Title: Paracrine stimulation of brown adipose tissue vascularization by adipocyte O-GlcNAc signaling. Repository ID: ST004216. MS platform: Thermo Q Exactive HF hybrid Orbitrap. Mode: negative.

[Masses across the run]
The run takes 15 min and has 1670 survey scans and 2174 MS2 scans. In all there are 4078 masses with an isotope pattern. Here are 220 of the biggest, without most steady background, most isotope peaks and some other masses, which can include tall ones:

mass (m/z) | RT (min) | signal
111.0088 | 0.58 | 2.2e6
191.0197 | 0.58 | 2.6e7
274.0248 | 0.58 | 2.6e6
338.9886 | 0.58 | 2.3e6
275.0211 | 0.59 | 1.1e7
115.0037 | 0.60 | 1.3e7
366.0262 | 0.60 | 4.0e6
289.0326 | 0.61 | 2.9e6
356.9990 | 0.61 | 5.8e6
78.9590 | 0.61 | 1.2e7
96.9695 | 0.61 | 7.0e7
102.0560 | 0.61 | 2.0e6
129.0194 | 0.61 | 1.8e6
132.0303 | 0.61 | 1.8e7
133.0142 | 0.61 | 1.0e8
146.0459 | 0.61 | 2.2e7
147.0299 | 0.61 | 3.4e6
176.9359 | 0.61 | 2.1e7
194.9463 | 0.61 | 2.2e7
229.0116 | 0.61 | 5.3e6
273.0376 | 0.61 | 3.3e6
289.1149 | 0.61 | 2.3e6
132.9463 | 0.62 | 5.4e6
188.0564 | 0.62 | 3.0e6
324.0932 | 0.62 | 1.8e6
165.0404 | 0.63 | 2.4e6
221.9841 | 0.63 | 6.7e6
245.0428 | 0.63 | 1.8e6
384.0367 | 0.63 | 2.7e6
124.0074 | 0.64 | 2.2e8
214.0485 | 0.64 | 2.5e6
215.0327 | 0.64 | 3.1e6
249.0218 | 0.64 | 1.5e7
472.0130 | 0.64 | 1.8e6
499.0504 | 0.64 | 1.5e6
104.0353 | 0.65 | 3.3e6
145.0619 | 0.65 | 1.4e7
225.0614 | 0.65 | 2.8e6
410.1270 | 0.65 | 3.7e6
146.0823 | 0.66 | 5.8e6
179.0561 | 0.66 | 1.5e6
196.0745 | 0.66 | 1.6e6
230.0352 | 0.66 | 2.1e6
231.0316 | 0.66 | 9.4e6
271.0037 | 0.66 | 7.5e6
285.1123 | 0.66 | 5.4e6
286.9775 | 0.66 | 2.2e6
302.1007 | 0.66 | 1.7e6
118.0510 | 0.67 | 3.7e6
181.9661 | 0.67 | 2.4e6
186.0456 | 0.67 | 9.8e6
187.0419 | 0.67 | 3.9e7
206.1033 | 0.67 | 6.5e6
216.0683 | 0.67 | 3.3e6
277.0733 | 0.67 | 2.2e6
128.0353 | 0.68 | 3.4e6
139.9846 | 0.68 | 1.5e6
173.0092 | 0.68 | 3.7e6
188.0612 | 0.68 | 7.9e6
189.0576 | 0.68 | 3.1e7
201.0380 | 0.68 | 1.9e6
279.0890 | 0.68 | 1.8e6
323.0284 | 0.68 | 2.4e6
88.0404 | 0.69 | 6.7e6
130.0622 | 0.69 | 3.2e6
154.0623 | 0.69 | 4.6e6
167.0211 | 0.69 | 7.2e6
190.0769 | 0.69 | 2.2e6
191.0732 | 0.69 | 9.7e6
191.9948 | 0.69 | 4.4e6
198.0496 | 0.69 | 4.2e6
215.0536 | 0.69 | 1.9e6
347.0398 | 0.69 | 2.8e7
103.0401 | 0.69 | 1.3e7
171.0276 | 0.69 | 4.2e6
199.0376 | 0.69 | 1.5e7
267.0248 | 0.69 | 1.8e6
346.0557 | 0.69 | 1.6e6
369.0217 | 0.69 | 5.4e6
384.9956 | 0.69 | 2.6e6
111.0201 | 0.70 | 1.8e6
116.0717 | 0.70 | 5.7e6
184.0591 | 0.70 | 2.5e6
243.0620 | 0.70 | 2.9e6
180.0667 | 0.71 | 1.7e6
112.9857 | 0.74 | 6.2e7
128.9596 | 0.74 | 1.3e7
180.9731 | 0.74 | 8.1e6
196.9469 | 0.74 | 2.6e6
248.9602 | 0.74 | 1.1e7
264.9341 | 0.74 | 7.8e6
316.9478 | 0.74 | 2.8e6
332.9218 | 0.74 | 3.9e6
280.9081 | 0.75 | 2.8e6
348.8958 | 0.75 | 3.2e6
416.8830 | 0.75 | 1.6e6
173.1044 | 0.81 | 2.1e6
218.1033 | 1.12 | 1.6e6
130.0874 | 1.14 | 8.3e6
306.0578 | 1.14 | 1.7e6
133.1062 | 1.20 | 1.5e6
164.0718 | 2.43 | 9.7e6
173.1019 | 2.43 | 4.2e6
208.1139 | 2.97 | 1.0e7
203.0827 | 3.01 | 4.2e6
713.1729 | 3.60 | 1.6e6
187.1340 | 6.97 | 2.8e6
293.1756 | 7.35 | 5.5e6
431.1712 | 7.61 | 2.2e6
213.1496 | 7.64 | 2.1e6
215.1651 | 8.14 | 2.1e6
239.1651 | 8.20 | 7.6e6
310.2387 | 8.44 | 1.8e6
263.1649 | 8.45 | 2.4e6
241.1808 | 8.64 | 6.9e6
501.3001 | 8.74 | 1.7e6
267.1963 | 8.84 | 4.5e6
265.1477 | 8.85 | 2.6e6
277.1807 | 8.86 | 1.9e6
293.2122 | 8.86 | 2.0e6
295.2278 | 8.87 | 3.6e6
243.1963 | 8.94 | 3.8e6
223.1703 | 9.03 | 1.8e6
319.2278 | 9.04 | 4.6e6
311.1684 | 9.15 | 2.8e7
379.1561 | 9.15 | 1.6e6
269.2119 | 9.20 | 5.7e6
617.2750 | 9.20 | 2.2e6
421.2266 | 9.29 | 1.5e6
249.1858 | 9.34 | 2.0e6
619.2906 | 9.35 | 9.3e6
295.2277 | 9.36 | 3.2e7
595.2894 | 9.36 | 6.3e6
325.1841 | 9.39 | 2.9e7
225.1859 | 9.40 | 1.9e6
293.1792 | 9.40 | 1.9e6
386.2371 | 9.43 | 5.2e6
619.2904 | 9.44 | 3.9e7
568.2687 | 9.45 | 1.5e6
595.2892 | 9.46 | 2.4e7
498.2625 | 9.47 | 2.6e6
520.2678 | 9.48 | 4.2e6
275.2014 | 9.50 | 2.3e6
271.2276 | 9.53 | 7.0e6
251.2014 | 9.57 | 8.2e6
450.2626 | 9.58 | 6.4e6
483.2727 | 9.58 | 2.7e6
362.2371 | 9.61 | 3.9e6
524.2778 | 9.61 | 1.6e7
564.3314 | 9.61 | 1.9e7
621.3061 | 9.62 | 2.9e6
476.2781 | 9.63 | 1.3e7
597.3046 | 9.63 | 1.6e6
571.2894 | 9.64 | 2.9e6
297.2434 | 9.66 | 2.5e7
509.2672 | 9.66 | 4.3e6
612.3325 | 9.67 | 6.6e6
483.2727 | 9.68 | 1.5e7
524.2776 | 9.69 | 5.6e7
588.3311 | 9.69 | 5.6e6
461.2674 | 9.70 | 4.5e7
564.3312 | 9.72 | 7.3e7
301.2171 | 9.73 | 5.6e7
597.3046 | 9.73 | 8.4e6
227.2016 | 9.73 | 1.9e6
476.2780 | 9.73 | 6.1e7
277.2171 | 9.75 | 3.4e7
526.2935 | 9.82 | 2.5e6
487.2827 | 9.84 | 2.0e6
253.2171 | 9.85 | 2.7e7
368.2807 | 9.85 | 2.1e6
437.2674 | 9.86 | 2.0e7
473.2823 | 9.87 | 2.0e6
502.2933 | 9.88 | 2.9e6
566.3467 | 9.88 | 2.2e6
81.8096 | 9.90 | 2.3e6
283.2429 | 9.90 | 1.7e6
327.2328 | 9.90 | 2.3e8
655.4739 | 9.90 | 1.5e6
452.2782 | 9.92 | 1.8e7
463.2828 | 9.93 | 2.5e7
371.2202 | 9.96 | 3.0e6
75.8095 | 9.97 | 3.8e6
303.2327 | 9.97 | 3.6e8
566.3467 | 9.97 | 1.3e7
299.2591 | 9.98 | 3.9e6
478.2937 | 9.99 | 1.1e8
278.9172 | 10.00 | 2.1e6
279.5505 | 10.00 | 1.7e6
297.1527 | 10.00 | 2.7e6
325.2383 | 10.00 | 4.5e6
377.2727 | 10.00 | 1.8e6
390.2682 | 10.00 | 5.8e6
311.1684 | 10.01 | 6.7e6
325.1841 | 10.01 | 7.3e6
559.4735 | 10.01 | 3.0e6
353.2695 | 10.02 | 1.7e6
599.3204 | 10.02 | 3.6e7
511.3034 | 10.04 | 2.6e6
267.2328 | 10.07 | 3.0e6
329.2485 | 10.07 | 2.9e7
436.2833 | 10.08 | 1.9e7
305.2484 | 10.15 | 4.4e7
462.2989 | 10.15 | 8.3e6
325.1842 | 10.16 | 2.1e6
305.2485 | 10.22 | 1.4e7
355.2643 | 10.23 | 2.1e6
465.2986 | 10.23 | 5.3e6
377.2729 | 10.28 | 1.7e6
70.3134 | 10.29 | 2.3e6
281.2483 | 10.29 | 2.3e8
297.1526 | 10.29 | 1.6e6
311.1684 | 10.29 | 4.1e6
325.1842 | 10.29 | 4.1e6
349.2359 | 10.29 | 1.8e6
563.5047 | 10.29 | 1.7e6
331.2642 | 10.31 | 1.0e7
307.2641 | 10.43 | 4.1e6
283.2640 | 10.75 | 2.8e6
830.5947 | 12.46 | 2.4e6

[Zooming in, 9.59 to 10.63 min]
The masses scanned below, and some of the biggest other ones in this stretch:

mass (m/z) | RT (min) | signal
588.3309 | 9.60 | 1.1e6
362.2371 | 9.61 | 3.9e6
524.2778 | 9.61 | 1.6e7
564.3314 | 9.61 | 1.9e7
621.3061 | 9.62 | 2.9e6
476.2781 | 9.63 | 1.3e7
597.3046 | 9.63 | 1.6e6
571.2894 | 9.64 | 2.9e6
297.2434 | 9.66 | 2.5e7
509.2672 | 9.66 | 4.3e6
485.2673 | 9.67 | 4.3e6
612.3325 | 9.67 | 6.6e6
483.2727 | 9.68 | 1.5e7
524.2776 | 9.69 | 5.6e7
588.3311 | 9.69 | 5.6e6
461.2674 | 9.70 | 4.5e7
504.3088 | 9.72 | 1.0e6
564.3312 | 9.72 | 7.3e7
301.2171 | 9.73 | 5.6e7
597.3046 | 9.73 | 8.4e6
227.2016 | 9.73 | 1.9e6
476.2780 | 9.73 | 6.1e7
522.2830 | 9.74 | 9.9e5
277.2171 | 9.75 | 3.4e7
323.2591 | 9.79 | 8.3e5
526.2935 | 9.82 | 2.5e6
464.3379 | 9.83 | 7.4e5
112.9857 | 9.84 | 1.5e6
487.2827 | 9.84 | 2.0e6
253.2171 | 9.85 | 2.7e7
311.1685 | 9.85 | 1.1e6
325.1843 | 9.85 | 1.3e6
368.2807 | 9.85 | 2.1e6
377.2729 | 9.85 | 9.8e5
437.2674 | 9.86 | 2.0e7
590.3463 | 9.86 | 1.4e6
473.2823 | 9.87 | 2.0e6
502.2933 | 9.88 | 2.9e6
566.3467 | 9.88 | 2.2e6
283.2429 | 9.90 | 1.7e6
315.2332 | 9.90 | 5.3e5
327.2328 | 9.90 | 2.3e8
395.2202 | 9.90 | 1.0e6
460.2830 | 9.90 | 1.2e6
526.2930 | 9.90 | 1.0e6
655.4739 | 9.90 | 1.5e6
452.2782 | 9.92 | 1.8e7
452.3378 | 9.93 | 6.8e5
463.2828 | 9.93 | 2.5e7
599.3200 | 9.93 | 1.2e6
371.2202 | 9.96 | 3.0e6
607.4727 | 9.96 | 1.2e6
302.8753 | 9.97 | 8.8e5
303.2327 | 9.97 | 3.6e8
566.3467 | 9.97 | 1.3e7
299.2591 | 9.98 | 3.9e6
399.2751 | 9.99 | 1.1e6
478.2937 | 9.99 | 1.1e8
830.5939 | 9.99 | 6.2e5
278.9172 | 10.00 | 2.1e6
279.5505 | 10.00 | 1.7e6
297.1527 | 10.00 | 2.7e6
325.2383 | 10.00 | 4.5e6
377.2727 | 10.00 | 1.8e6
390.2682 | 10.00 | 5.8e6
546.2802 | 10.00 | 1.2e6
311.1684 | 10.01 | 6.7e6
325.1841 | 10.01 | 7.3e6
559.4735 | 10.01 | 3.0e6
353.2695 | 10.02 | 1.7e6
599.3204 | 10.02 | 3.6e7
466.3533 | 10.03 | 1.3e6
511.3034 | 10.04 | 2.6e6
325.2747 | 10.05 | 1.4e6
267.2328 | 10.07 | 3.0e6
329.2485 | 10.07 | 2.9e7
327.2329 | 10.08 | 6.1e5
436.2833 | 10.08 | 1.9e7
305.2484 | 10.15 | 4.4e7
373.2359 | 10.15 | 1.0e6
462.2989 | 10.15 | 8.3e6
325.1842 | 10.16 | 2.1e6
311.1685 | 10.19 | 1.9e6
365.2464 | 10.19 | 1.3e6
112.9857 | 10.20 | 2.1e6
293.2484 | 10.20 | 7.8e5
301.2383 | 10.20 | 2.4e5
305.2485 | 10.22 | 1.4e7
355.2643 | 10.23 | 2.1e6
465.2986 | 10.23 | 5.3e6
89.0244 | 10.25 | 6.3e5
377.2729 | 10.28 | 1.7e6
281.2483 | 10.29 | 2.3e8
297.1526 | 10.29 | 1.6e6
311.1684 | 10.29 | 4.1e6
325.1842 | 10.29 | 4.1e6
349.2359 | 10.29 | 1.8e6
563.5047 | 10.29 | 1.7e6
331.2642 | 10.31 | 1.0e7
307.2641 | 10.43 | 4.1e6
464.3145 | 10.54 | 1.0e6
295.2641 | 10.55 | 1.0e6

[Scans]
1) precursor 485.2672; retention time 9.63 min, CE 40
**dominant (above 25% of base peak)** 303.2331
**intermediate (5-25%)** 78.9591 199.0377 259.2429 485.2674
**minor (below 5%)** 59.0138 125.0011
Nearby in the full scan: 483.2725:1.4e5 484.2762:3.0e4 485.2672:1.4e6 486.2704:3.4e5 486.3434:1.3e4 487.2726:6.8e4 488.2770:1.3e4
Likely formula C25H43O7P ([M-H]-, ion C25H42O7P-). (p = 0.97). Likely class: Glycerophospholipids.
Peaks:
  485.2674 C25H42O7P- (precursor)
  303.2331 C20H31O2-
  259.2429 C19H31-
  199.0377 C5H12O6P-
  78.9591 O3P-
Structure candidates for C25H43O7P [M-H]-, most likely first:
  0.10 CCCCCC=CCC=CCC=CCC=CCCCC(=O)OCC(O)COP(=O)(O)OCC (in silico)
  0.07 CCCCCC=CCC=CCC=CCC=CCCCC(=O)OC(CO)COP(=O)(O)OCC (in silico)
  0.83 none of these

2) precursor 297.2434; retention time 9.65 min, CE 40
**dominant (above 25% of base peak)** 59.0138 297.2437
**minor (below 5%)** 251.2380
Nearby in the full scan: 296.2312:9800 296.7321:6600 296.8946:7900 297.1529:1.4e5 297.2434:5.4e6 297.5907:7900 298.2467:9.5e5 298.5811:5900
Probably FA 18:1;O, C18H34O3, as [M-H]-. (p = 0.72).
Peaks:
  297.2437 C18H33O3- (precursor)
  59.0138 C2H3O2-

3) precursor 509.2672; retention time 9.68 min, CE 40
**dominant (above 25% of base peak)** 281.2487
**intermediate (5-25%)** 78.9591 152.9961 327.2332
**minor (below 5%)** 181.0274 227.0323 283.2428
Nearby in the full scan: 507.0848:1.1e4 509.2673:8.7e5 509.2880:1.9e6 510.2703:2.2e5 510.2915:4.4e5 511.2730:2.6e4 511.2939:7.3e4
Likely formula C27H43O7P ([M-H]-, ion C27H42O7P-). (p = 0.86) The spectrum may be mixed.
Peaks:
  327.2332 C22H31O2-
  281.2487 C18H33O2-
  152.9961 C3H6O5P-
  78.9591 O3P-
Structure candidates for C27H43O7P [M-H]-, most likely first:
  0.13 CCC=CCC=CCC=CCC=CCC=CCC=CCCC(=O)OCC(O)COP(=O)(O)OCC (in silico)
  0.07 CCC=CCC=CCC=CCC=CCC=CCC=CCCC(=O)OC(CO)COP(=O)(O)OCC (in silico)
  0.80 none of these

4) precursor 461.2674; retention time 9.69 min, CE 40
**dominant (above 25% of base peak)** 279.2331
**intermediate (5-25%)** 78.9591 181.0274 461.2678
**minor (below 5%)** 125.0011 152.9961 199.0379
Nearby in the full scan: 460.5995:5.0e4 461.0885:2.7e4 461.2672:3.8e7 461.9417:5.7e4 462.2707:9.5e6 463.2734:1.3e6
Likely formula C23H43O7P ([M-H]-, ion C23H42O7P-). (p = 0.99). Likely class: Glycerophospholipids.
Peaks:
  461.2678 C23H42O7P- (precursor)
  279.2331 C18H31O2-
  181.0274 C5H10O5P-
  125.0011 C2H6O4P-
  78.9591 O3P-
Structure candidates for C23H43O7P [M-H]-, most likely first:
  0.50 CCCCCC=CCC=CCCCCCCCC(=O)OCC(O)COP(=O)(O)OCC
  0.04 CCCCCC=CCC=CCCCCCCCC(=O)OC(CO)COP(=O)(O)OCC (in silico)
  0.46 none of these

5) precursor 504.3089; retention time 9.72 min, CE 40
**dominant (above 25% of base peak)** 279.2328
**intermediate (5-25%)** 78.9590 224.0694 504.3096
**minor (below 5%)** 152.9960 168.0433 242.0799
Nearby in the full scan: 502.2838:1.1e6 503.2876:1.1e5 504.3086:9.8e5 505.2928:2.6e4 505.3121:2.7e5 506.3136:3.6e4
The ion is C25H47NO7P-. (p = 1.00).
Peaks:
  504.3096 C25H47NO7P- (precursor)
  279.2328 C18H31O2-
  224.0694 C7H15NO5P-
  78.9590 O3P-

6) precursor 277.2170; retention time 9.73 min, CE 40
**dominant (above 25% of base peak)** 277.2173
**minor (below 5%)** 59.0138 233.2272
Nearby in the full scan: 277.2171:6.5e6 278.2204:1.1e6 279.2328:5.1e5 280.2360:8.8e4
Likely formula C18H30O2 ([M-H]-, ion C18H29O2-). (p = 0.99). Likely class: Fatty Acyls.
Peaks:
  277.2173 C18H29O2- (precursor)
  233.2272 C17H29- (CO2 lost)
  59.0138 C2H3O2-

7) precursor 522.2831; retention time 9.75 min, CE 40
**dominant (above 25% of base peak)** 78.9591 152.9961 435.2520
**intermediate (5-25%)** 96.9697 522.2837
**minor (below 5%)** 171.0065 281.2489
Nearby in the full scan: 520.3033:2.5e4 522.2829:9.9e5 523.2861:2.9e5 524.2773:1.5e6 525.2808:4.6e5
C24H46NO9P, seen as [M-H]-: LPS 18:1. The chain is known only by its carbons and double bonds. (lysophosphatidylserine).
Peaks:
  522.2837 C24H45NO9P- (precursor)
  435.2520 C21H40O7P- (C3H5NO2 lost)
  171.0065 C3H8O6P-
  152.9961 C3H6O5P-
  96.9697 H2O4P-
  78.9591 O3P-

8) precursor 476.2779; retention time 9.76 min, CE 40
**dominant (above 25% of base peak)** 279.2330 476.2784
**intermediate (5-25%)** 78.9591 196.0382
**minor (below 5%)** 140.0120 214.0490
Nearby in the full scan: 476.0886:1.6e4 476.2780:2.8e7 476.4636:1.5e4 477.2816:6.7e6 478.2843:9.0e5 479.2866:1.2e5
lysophosphatidylethanolamine; LPE 18:2; C23H44NO7P; [M-H]-.
Peaks:
  476.2784 C23H43NO7P- (precursor)
  279.2330 C18H31O2-
  196.0382 C5H11NO5P-
  140.0120 C2H7NO4P-
  78.9591 O3P-

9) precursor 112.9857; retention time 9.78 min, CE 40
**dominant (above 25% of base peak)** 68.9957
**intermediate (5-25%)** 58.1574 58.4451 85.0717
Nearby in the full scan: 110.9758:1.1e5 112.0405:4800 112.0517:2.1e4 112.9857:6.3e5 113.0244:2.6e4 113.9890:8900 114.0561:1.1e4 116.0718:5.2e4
Likely Trifluoroacetic acid, O=C(O)C(F)(F)F (C2HF3O2, [M-H]-). (p = 0.76). Likely class: Carboxylic acids and derivatives. A better scan would help confirm this.
Peaks:
  68.9957 CF3- (CO2 lost)
Structure candidates for C2HF3O2 [M-H]-, most likely first:
  0.76 Trifluoroacetic acid, O=C(O)C(F)(F)F
  0.24 none of these

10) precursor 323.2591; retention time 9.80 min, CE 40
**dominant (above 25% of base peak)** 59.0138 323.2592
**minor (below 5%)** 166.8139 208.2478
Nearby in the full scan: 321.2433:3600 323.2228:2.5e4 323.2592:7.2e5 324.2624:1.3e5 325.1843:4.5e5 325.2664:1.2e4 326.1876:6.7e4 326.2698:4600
The ion is C20H35O3-. (p = 0.92).
Peaks:
  323.2592 C20H35O3- (precursor)
  59.0138 C2H3O2-

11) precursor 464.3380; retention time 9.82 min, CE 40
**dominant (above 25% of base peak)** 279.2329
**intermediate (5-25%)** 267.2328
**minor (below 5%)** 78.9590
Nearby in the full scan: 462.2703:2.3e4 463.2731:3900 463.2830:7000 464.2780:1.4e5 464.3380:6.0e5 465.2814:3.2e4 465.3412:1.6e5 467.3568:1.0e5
Ion formula probably C27H46NO5-. (p = 0.88).
Peaks:
  279.2329 C18H31O2-
  267.2328 C17H31O2-

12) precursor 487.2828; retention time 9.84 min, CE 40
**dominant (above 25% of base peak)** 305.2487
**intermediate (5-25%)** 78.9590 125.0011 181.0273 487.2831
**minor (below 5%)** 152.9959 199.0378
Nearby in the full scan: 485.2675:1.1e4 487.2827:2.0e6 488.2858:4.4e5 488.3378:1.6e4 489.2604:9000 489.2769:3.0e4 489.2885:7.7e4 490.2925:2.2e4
Tentatively CCCCCC=CCC=CCC=CCCCCCCC(=O)OCC(O)COP(=O)(O)OCC or a related isomer (C25H45O7P, [M-H]-). (p = 0.50). Likely class: Glycerophospholipids.
Peaks:
  487.2831 C25H44O7P- (precursor)
  305.2487 C20H33O2-
  181.0273 C5H10O5P-
  152.9959 C3H6O5P-
  125.0011 C2H6O4P-
  78.9590 O3P-

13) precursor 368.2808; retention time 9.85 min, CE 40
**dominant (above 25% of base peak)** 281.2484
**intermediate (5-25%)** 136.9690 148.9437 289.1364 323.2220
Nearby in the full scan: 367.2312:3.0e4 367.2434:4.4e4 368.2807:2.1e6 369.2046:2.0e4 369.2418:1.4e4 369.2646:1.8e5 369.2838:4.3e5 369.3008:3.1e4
Likely formula C21H39NO4 ([M-H]-, ion C21H38NO4-). (p = 0.72).
Peaks:
  323.2220 C19H31O4- (C2H7N lost)
  281.2484 C18H33O2- (C3H5NO2 lost)

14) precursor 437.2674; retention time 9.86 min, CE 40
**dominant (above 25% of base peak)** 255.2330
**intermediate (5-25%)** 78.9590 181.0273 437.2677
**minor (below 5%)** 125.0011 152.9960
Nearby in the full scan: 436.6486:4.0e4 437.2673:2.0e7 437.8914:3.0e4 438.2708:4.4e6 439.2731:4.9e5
Likely formula C21H43O7P ([M-H]-, ion C21H42O7P-). (p = 0.99). Likely class: Glycerophospholipids.
Peaks:
  437.2677 C21H42O7P- (precursor)
  255.2330 C16H31O2-
  181.0273 C5H10O5P-
  78.9590 O3P-
Structure candidates for C21H43O7P [M-H]-, most likely first:
  0.50 CCCCCCCCCCCCCCCC(=O)OCC(O)COP(=O)(O)OCC
  0.10 CCCCCCCCCCCCCCCC(=O)OCC(O)COP(=O)(OC)OC
  0.04 CCCCCCCCCCCCCCCC(=O)OC(CO)COP(=O)(O)OCC (in silico)
  0.36 none of these

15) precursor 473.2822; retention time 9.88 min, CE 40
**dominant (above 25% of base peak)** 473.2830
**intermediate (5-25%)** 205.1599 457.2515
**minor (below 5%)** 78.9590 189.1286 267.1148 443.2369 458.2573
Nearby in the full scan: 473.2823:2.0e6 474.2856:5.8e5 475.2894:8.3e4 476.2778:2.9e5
Likely formula C28H43O4P ([M-H]-, ion C28H42O4P-). (p = 0.99).
Peaks:
  473.2830 C28H42O4P- (precursor)
  457.2515 C27H38O4P- (CH4 lost)
  267.1148 C14H20O3P-
  205.1599 C14H21O-
  189.1286 C13H17O-
  78.9590 O3P-
Structure candidates for C28H43O4P [M-H]-, most likely first:
  0.44 bis(2,4-ditert-butylphenyl) hydrogen phosphate, CC(C)(C)c1ccc(OP(=O)(O)Oc2ccc(C(C)(C)C)cc2C(C)(C)C)c(C(C)(C)C)c1
  0.11 bis(3,5-ditert-butyl-4-hydroxyphenyl)phosphinic acid, CC(C)(C)c1cc(P(=O)(O)c2cc(C(C)(C)C)c(O)c(C(C)(C)C)c2)cc(C(C)(C)C)c1O
  0.04 bis(3,5-ditert-butylphenyl) hydrogen phosphate, CC(C)(C)c1cc(OP(=O)(O)Oc2cc(C(C)(C)C)cc(C(C)(C)C)c2)cc(C(C)(C)C)c1
  0.41 none of these

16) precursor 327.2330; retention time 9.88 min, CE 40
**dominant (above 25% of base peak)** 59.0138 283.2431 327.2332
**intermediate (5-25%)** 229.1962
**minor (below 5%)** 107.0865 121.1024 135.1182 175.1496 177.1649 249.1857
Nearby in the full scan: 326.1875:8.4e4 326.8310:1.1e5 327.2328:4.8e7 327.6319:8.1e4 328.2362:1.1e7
FA 22:6, C22H32O2, [M-H]- (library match). The chain is known only by its carbons and double bonds.
Peaks:
  327.2332 C22H31O2- (precursor)
  283.2431 C21H31- (CO2 lost)
  249.1857 C16H25O2- (C6H6 lost)
  229.1962 C17H25- (C5H6O2 lost)
  177.1649 C13H21-
  175.1496 C13H19-
  135.1182 C10H15-
  121.1024 C9H13-
  107.0865 C8H11-
  59.0138 C2H3O2-

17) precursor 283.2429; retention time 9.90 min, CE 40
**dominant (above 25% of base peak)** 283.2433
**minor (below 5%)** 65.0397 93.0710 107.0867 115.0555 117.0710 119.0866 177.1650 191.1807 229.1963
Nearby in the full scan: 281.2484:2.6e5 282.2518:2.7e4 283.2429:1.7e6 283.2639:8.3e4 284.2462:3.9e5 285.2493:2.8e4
Elutes with scan 16, whose fragments include this mass, so it may be a piece formed before the scan. From this scan alone: The ion is C21H31-. Possibly formed in the source. (p = 0.96).
Peaks:
  283.2433 C21H31- (precursor)
  229.1963 C17H25- (C4H6 lost)
  191.1807 C14H23- (C7H8 lost)
  177.1650 C13H21-
  119.0866 C9H11-
  117.0710 C9H9-
  115.0555 C9H7-
  107.0867 C8H11-
  93.0710 C7H9-
  65.0397 C5H5-

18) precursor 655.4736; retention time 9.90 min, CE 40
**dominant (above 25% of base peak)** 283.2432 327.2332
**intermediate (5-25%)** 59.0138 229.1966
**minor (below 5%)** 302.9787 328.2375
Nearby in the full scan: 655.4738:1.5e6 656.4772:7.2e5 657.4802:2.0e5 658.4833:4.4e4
Appears at about the same time as scan 16, and together they fit one molecule, C22H32O2, as [M-H]- there and [2M-H]- here. The ion is then C44H63O4-.
Peaks:
  327.2332 C22H31O2-
  283.2432 C21H31-
  229.1966 C17H25-
  59.0138 C2H3O2-

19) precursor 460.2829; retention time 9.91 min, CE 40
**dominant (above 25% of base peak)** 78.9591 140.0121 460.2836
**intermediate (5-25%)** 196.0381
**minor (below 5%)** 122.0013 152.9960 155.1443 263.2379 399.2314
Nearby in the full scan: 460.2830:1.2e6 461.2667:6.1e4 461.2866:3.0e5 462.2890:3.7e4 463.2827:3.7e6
A weak lead: LPE O-18:3, C23H44NO6P, [M-H]-. (p = 0.61).
Peaks:
  460.2836 C23H43NO6P- (precursor)
  263.2379 C18H31O-
  196.0381 C5H11NO5P-
  140.0121 C2H7NO4P-
  78.9591 O3P-

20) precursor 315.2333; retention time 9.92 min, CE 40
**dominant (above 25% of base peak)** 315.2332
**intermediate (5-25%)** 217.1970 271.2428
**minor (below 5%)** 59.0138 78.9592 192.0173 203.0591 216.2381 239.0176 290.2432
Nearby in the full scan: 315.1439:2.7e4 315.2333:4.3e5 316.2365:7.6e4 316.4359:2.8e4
A weak lead: FA 21:5, C21H32O2, [M-H]-. (p = 0.59).
Peaks:
  315.2332 C21H31O2- (precursor)
  271.2428 C20H31- (CO2 lost)
  217.1970 C16H25- (C5H6O2 lost)
  59.0138 C2H3O2-

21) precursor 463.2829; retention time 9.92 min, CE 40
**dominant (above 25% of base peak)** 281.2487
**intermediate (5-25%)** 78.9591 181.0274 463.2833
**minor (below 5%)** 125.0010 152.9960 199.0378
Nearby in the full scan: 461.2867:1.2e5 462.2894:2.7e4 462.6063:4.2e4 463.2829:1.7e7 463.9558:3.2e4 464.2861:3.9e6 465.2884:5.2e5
Likely formula C23H45O7P ([M-H]-, ion C23H44O7P-). (p = 0.99). Likely class: Glycerophospholipids.
Peaks:
  463.2833 C23H44O7P- (precursor)
  281.2487 C18H33O2-
  181.0274 C5H10O5P-
  125.0010 C2H6O4P-
  78.9591 O3P-
Structure candidates for C23H45O7P [M-H]-, most likely first:
  0.49 CCCCCCCCC=CCCCCCCCC(=O)OCC(O)COP(=O)(O)OCC
  0.05 CCCCCCCCC=CCCCCCCCC(=O)OC(CO)COP(=O)(O)OCC (in silico)
  0.46 none of these

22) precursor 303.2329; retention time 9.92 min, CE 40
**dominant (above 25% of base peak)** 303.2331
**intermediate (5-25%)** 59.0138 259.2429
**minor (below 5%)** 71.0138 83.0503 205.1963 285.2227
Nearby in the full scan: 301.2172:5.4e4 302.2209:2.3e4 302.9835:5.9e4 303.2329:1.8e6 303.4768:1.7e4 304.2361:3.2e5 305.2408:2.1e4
C20H32O2, seen as [M-H]-: FA 20:4.
Peaks:
  303.2331 C20H31O2- (precursor)
  285.2227 C20H29O- (H2O lost)
  259.2429 C19H31- (CO2 lost)
  205.1963 C15H25- (C5H6O2 lost)
  83.0503 C5H7O-
  71.0138 C3H3O2-
  59.0138 C2H3O2-

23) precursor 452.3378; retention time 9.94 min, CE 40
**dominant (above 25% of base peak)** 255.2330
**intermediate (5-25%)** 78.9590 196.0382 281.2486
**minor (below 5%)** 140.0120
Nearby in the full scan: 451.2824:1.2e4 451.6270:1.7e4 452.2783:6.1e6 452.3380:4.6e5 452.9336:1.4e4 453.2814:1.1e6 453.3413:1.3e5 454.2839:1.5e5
Tentative formulas, best first: C26H46NO5- 0.88. Under C26H46NO5-: fragments: 281.2486 C18H33O2-, 255.2330 C16H31O2-. The spectrum may be mixed.

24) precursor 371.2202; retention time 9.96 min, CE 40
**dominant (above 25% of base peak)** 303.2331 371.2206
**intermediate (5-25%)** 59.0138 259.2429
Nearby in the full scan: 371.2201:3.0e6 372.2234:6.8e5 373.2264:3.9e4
Appears at about the same time as scan 22, and together they fit one molecule, C20H32O2, as [M-H]- there and [M-H+HCOONa]- here. Probably FA 20:4, C20H32O2, as [M-H+HCOONa]-. This ion alone may not settle the call. (p = 0.88).
Peaks:
  371.2206 C21H32NaO4- (precursor)
  303.2331 C20H31O2- (CHNaO2 lost)
  259.2429 C19H31-
  59.0138 C2H3O2-

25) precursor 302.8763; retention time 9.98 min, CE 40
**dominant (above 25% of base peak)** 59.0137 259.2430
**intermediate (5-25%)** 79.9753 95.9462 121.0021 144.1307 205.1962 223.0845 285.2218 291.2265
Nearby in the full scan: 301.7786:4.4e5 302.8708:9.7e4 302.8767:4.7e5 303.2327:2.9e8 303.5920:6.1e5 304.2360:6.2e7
Reads as multiply charged ion. This ion alone may not settle the call. (p = 0.90) The spectrum may be mixed.

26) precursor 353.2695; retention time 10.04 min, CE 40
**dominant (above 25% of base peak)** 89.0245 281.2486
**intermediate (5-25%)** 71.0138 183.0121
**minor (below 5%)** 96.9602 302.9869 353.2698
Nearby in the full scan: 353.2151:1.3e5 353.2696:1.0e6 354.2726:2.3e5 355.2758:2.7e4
A weak lead: FA 18:1 ester of lactic acid, C21H38O4, [M-H]-. (p = 0.60).
Peaks:
  353.2698 C21H37O4- (precursor)
  281.2486 C18H33O2- (C3H4O2 lost)
  89.0245 C3H5O3-
  71.0138 C3H3O2-

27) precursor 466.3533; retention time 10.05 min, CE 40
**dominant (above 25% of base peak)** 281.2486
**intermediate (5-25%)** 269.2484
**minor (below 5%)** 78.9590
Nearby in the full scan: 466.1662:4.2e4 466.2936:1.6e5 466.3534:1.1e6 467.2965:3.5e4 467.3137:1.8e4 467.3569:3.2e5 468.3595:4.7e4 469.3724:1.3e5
Ion formula probably C27H48NO5-. (p = 0.54).
Peaks:
  281.2486 C18H33O2-
  269.2484 C17H33O2-

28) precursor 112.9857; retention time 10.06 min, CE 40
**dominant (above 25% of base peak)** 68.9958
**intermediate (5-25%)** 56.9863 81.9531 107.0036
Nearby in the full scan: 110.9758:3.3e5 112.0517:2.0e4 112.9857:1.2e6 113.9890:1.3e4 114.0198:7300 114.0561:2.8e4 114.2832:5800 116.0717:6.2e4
Tentatively Trifluoroacetic acid, O=C(O)C(F)(F)F (C2HF3O2, [M-H]-). (p = 0.60). Likely class: Carboxylic acids and derivatives.
Peaks:
  68.9958 CF3- (CO2 lost)
Structure candidates for C2HF3O2 [M-H]-, most likely first:
  0.60 Trifluoroacetic acid, O=C(O)C(F)(F)F
  0.13 2,2-difluoro-2-hydroxyacetyl fluoride, O=C(F)C(O)(F)F
  0.04 difluoromethyl carbonofluoridate, O=C(F)OC(F)F
  0.23 none of these

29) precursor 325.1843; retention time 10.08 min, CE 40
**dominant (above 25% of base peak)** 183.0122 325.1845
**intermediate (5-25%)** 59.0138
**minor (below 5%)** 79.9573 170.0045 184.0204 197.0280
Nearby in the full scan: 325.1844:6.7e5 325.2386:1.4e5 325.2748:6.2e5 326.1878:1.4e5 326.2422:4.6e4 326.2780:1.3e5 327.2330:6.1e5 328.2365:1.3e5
Tentatively 4-dodecan-6-ylbenzenesulfonic acid, CCCCCCC(CCCCC)c1ccc(S(=O)(=O)O)cc1 or a related isomer (C18H30O3S, [M-H]-). (p = 0.52) Likely class: Benzene and substituted derivatives. The spectrum may be mixed.
Peaks:
  325.1845 C18H29O3S- (precursor)
  197.0280 C9H9O3S-
  183.0122 C8H7O3S-
  59.0138 C2H3O2-

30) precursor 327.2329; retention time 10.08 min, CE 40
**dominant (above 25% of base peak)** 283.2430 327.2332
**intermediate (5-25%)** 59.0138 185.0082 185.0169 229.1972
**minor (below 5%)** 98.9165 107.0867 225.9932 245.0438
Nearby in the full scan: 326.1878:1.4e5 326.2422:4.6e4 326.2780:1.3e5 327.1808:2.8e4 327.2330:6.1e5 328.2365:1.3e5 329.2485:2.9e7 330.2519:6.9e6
Likely formula C22H32O2 ([M-H]-, ion C22H31O2-). (p = 0.95).
Peaks:
  327.2332 C22H31O2- (precursor)
  283.2430 C21H31- (CO2 lost)
  229.1972 C17H25- (C5H6O2 lost)
  107.0867 C8H11-
  59.0138 C2H3O2-

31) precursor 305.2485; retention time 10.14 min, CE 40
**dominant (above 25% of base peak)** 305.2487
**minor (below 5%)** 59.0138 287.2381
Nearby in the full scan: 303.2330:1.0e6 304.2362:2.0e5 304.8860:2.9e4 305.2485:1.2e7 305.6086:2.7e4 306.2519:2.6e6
Likely formula C20H34O2 ([M-H]-, ion C20H33O2-). (p = 0.86).
Peaks:
  305.2487 C20H33O2- (precursor)
  287.2381 C20H31O- (H2O lost)
  59.0138 C2H3O2-

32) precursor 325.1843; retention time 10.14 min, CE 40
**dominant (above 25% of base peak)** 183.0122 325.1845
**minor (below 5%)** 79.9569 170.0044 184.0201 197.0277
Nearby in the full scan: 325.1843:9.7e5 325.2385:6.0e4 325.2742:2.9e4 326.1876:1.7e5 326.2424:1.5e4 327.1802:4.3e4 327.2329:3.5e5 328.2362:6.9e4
Tentatively 4-dodecan-6-ylbenzenesulfonic acid, CCCCCCC(CCCCC)c1ccc(S(=O)(=O)O)cc1 or a related isomer (C18H30O3S, [M-H]-). (p = 0.52).
Peaks:
  325.1845 C18H29O3S- (precursor)
  197.0277 C9H9O3S-
  183.0122 C8H7O3S-

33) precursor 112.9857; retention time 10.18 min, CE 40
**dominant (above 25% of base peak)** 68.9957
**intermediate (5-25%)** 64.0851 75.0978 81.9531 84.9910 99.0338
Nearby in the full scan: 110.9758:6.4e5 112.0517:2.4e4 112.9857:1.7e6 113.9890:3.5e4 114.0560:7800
Likely formula C2HF3O2 ([M-H]-, ion C2F3O2-). A better scan would help confirm this. (p = 0.91).
Peaks:
  84.9910 CF3O- (CO lost)
  68.9957 CF3- (CO2 lost)
Structure candidates for C2HF3O2 [M-H]-, most likely first:
  0.37 Trifluoroacetic acid, O=C(O)C(F)(F)F
  0.20 2,2-difluoro-2-hydroxyacetyl fluoride, O=C(F)C(O)(F)F
  0.03 difluoromethyl carbonofluoridate, O=C(F)OC(F)F
  0.40 none of these

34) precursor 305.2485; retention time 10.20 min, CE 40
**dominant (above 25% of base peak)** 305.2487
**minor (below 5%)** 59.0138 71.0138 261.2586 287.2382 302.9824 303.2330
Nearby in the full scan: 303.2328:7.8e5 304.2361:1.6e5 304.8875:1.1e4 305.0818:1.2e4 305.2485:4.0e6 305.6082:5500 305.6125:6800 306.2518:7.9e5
The ion is C20H33O2-. (p = 1.00).
Peaks:
  305.2487 C20H33O2- (precursor)
  287.2382 C20H31O- (H2O lost)
  261.2586 C19H33- (CO2 lost)
  71.0138 C3H3O2-
  59.0138 C2H3O2-

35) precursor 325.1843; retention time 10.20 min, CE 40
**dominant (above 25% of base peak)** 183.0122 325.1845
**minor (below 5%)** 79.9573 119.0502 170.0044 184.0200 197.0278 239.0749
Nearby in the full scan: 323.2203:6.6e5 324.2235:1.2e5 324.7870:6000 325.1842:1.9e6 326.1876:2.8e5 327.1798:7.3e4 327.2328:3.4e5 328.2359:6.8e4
Tentatively 4-dodecan-6-ylbenzenesulfonic acid, CCCCCCC(CCCCC)c1ccc(S(=O)(=O)O)cc1 or a related isomer (C18H30O3S, [M-H]-). (p = 0.52). Likely class: Benzene and substituted derivatives.
Peaks:
  325.1845 C18H29O3S- (precursor)
  197.0278 C9H9O3S-
  183.0122 C8H7O3S-

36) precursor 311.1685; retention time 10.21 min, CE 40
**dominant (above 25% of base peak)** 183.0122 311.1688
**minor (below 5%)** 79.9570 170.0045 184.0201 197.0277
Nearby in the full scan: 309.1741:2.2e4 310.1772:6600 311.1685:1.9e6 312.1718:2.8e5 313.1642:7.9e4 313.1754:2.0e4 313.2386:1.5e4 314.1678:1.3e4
Likely formula C17H28O3S ([M-H]-, ion C17H27O3S-). (p = 0.99). Likely class: Benzene and substituted derivatives.
Peaks:
  311.1688 C17H27O3S- (precursor)
  197.0277 C9H9O3S-
  183.0122 C8H7O3S-
Structure candidates for C17H28O3S [M-H]-, most likely first:
  0.13 4-undecan-3-ylbenzenesulfonic acid, CCCCCCCCC(CC)c1ccc(S(=O)(=O)O)cc1
  0.11 4-undecan-6-ylbenzenesulfonic acid, CCCCCC(CCCCC)c1ccc(S(=O)(=O)O)cc1
  0.07 C11-LAS, CCCCCCC(CCCC)c1ccc(S(=O)(=O)O)cc1
  0.07 4-undecan-2-ylbenzenesulfonic acid, CCCCCCCCCC(C)c1ccc(S(=O)(=O)O)cc1
  0.62 none of these

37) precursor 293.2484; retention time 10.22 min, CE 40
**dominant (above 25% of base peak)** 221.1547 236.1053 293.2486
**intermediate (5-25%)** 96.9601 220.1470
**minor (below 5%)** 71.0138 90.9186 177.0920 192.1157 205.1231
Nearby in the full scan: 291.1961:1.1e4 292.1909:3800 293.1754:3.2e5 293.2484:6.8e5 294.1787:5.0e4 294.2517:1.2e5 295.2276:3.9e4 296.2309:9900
Ion formula probably C19H33O2-.

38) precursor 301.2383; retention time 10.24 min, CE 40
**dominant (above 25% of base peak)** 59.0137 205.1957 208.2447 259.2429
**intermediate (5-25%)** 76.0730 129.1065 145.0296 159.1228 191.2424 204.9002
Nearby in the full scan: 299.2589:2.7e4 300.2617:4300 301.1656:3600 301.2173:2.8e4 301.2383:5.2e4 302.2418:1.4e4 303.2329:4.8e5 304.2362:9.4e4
Ion formula probably C17H33O4-. Much of the strong signal is not assigned to this ion.

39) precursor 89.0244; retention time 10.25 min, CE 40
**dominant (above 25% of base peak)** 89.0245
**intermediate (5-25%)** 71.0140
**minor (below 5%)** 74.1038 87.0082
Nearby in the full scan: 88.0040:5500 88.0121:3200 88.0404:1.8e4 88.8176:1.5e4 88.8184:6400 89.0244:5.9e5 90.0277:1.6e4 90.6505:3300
Likely formula C3H6O3 ([M-H]-, ion C3H5O3-).

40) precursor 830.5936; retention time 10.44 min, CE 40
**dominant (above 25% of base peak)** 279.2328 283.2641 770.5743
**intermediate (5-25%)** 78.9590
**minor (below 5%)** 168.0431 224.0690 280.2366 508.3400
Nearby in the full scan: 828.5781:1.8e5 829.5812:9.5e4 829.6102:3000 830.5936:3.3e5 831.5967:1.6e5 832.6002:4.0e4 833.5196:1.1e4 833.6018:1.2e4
Level 3: PC 18:0_18:2 | C44H84NO8P | [M+HCOO]-.
Peaks:
  283.2641 C18H35O2-
  279.2328 C18H31O2-
  78.9590 O3P-

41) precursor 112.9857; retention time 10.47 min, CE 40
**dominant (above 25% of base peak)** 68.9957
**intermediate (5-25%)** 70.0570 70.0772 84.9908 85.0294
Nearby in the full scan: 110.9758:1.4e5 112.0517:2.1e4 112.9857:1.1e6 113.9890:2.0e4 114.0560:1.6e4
Likely formula C2HF3O2 ([M-H]-, ion C2F3O2-). (p = 0.99). Likely class: Carboxylic acids and derivatives.
Peaks:
  84.9908 CF3O- (CO lost)
  68.9957 CF3- (CO2 lost)
Structure candidates for C2HF3O2 [M-H]-, most likely first:
  0.58 Trifluoroacetic acid, O=C(O)C(F)(F)F
  0.42 none of these

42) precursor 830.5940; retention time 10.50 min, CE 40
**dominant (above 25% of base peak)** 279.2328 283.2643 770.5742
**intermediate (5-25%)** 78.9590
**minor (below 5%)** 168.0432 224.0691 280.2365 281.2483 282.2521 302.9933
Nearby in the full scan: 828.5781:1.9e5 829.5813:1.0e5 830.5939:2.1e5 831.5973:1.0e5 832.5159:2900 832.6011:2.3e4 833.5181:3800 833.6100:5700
phosphatidylcholine; PC 18:0_18:2; C44H84NO8P; [M+HCOO]-. Double-bond positions are not determined.
Peaks:
  770.5742 C43H81NO8P- (C2H4O2 lost)
  283.2643 C18H35O2-
  279.2328 C18H31O2-
  78.9590 O3P-

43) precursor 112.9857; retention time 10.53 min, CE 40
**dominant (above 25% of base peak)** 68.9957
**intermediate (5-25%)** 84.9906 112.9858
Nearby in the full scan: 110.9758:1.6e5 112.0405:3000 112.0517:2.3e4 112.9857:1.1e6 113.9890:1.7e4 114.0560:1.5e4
Tentatively Trifluoroacetic acid, O=C(O)C(F)(F)F (C2HF3O2, [M-H]-). (p = 0.55).
Peaks:
  112.9858 C2F3O2- (precursor)
  84.9906 CF3O- (CO lost)
  68.9957 CF3- (CO2 lost)
Structure candidates for C2HF3O2 [M-H]-, most likely first:
  0.55 Trifluoroacetic acid, O=C(O)C(F)(F)F
  0.45 none of these

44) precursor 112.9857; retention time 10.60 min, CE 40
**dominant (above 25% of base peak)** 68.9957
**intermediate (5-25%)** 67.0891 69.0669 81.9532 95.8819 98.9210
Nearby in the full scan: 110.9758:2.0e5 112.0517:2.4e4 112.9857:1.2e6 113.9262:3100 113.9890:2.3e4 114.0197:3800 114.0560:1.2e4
Tentatively Trifluoroacetic acid, O=C(O)C(F)(F)F (C2HF3O2, [M-H]-). (p = 0.51). Likely class: Carboxylic acids and derivatives.
Peaks:
  68.9957 CF3- (CO2 lost)
Structure candidates for C2HF3O2 [M-H]-, most likely first:
  0.51 Trifluoroacetic acid, O=C(O)C(F)(F)F
  0.10 2,2-difluoro-2-hydroxyacetyl fluoride, O=C(F)C(O)(F)F
  0.04 3,3,4-trifluorodioxetane, FC1OOC1(F)F
  0.35 none of these

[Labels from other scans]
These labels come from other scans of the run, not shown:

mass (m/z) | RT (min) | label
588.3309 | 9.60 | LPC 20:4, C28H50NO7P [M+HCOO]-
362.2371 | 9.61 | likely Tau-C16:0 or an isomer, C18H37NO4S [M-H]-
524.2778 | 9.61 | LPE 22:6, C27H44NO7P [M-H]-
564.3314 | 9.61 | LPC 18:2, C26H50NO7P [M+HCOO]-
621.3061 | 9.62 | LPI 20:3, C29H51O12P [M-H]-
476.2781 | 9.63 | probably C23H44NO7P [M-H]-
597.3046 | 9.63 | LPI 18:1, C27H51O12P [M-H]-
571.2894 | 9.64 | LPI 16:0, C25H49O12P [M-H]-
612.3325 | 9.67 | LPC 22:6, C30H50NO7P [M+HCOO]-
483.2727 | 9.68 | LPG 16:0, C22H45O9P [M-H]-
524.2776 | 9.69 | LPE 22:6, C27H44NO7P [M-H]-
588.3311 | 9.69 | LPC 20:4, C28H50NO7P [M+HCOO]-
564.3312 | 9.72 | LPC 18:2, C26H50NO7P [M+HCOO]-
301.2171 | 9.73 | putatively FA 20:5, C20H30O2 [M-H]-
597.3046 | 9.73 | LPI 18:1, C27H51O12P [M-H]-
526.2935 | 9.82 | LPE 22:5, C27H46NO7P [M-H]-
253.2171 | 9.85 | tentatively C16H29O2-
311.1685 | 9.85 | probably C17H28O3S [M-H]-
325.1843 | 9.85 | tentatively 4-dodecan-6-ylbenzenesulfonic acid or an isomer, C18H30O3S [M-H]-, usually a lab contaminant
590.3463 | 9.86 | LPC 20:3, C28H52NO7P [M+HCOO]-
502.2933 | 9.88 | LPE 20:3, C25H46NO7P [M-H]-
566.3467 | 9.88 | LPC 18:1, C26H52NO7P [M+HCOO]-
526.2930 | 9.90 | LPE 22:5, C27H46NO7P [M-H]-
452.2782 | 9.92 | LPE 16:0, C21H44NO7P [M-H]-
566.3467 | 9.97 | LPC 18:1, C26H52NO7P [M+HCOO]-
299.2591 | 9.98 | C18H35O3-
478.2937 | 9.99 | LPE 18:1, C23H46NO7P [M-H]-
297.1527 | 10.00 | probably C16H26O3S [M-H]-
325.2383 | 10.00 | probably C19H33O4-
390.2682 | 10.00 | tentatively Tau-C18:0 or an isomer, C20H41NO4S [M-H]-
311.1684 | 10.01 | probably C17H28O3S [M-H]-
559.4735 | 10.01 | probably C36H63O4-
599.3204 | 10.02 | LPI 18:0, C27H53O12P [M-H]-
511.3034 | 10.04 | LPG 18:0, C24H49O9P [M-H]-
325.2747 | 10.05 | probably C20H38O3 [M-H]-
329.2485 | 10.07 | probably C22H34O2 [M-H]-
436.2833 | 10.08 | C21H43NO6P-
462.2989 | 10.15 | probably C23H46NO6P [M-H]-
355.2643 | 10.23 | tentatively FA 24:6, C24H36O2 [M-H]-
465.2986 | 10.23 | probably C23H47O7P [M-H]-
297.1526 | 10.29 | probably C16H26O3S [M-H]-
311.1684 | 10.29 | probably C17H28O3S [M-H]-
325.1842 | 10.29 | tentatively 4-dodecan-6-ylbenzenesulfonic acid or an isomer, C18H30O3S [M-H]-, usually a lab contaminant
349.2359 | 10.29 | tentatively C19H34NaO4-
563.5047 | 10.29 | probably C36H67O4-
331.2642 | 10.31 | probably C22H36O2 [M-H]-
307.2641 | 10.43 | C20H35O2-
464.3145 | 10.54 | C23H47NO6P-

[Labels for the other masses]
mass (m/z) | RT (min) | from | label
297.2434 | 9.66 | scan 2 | likely FA 18:1;O, C18H34O3 [M-H]-
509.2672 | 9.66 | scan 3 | probably C27H43O7P [M-H]- (the spectrum may be mixed)
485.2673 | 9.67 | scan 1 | probably C25H43O7P [M-H]-
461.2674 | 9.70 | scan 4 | probably C23H43O7P [M-H]-
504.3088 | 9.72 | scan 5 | C25H47NO7P-
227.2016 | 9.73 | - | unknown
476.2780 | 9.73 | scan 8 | LPE 18:2, C23H44NO7P [M-H]-
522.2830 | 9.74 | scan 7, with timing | putatively LPS 18:1, C24H46NO9P [M-H]-, though it may just be [M+HCOO]- of the molecule that gives 476.2780 (LPE 18:2)
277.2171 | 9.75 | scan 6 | probably C18H30O2 [M-H]-
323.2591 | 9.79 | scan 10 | C20H35O3-
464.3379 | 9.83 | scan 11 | tentatively C27H46NO5-
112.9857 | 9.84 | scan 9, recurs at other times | likely Trifluoroacetic acid, C2HF3O2 [M-H]-, usually a lab contaminant (perhaps background, or a peak's tail)
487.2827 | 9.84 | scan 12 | tentatively CCCCCC=CCC=CCC=CCCCCCCC(=O)OCC(O)COP(=O)(O)OCC or an isomer, C25H45O7P [M-H]-
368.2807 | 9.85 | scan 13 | probably C21H39NO4 [M-H]-
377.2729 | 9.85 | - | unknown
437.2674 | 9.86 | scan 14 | probably C21H43O7P [M-H]-
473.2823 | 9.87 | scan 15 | probably C28H43O4P [M-H]-
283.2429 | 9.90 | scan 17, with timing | C21H31-, probably an in-source fragment of the molecule that gives 327.2328 (putatively FA 22:6)
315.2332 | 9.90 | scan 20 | tentatively FA 21:5, C21H32O2 [M-H]-
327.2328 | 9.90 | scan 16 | putatively FA 22:6, C22H32O2 [M-H]-
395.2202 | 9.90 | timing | probably [M-H+HCOONa]- of the molecule that gives 327.2328 (putatively FA 22:6)
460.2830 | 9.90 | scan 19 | tentatively LPE O-18:3, C23H44NO6P [M-H]-
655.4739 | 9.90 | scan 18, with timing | probably [2M-H]- of the molecule that gives 327.2328 (putatively FA 22:6)
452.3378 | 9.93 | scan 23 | unknown
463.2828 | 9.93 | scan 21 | probably C23H45O7P [M-H]-
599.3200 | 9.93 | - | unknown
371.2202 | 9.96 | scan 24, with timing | probably [M-H+HCOONa]- of the molecule that gives 303.2327 (putatively FA 20:4)
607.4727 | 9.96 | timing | probably [2M-H]- of the molecule that gives 303.2327 (putatively FA 20:4)
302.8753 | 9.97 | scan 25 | probably a multiply charged ion
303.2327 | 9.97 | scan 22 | putatively FA 20:4, C20H32O2 [M-H]-
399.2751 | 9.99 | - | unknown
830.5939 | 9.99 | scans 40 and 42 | PC 18:0_18:2, C44H84NO8P [M+HCOO]-
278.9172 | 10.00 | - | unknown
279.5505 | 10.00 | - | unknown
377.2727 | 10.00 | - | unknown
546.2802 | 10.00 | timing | probably [M-H+HCOONa]- of the molecule that gives 478.2937 (LPE 18:1)
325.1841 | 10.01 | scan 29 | tentatively 4-dodecan-6-ylbenzenesulfonic acid or an isomer, C18H30O3S [M-H]- (the spectrum may be mixed), usually a lab contaminant
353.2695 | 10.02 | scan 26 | tentatively FA 18:1 ester of lactic acid, C21H38O4 [M-H]-
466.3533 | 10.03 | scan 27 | tentatively C27H48NO5-
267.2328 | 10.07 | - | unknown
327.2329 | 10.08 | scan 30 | probably C22H32O2 [M-H]-
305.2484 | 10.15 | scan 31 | probably C20H34O2 [M-H]-
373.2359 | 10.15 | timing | probably [M-H+HCOONa]- of the molecule that gives 305.2484 (C20H34O2)
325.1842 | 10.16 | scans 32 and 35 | tentatively 4-dodecan-6-ylbenzenesulfonic acid or an isomer, C18H30O3S [M-H]-, usually a lab contaminant
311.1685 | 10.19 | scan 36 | probably C17H28O3S [M-H]-
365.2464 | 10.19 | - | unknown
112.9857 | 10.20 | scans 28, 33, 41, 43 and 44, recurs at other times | tentatively Trifluoroacetic acid, C2HF3O2 [M-H]-, usually a lab contaminant (perhaps background, or a peak's tail)
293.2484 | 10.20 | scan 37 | tentatively C19H33O2-
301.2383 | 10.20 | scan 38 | tentatively C17H33O4- (the spectrum may be mixed)
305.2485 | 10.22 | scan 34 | C20H33O2-
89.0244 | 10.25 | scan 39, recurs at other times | probably C3H6O3 [M-H]- (perhaps background, or a peak's tail)
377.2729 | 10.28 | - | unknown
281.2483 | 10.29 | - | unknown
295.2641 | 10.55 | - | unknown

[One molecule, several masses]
- At 9.90 min, 4 masses probably come from one molecule, putatively FA 22:6 (C22H32O2): 327.2328 [M-H]-, 395.2202 [M-H+HCOONa]-, 655.4739 [2M-H]- and 283.2429 fragment.
- At 9.97 min, 3 masses probably come from one molecule, putatively FA 20:4 (C20H32O2): 303.2327 [M-H]-, 371.2202 [M-H+HCOONa]- and 607.4727 [2M-H]-.
- At 9.99 min, 2 masses probably come from one molecule, LPE 18:1 (C23H46NO7P): 478.2937 [M-H]- and 546.2802 [M-H+HCOONa]-.
- At 10.15 min, 2 masses probably come from one molecule, C20H34O2: 305.2484 [M-H]- and 373.2359 [M-H+HCOONa]-.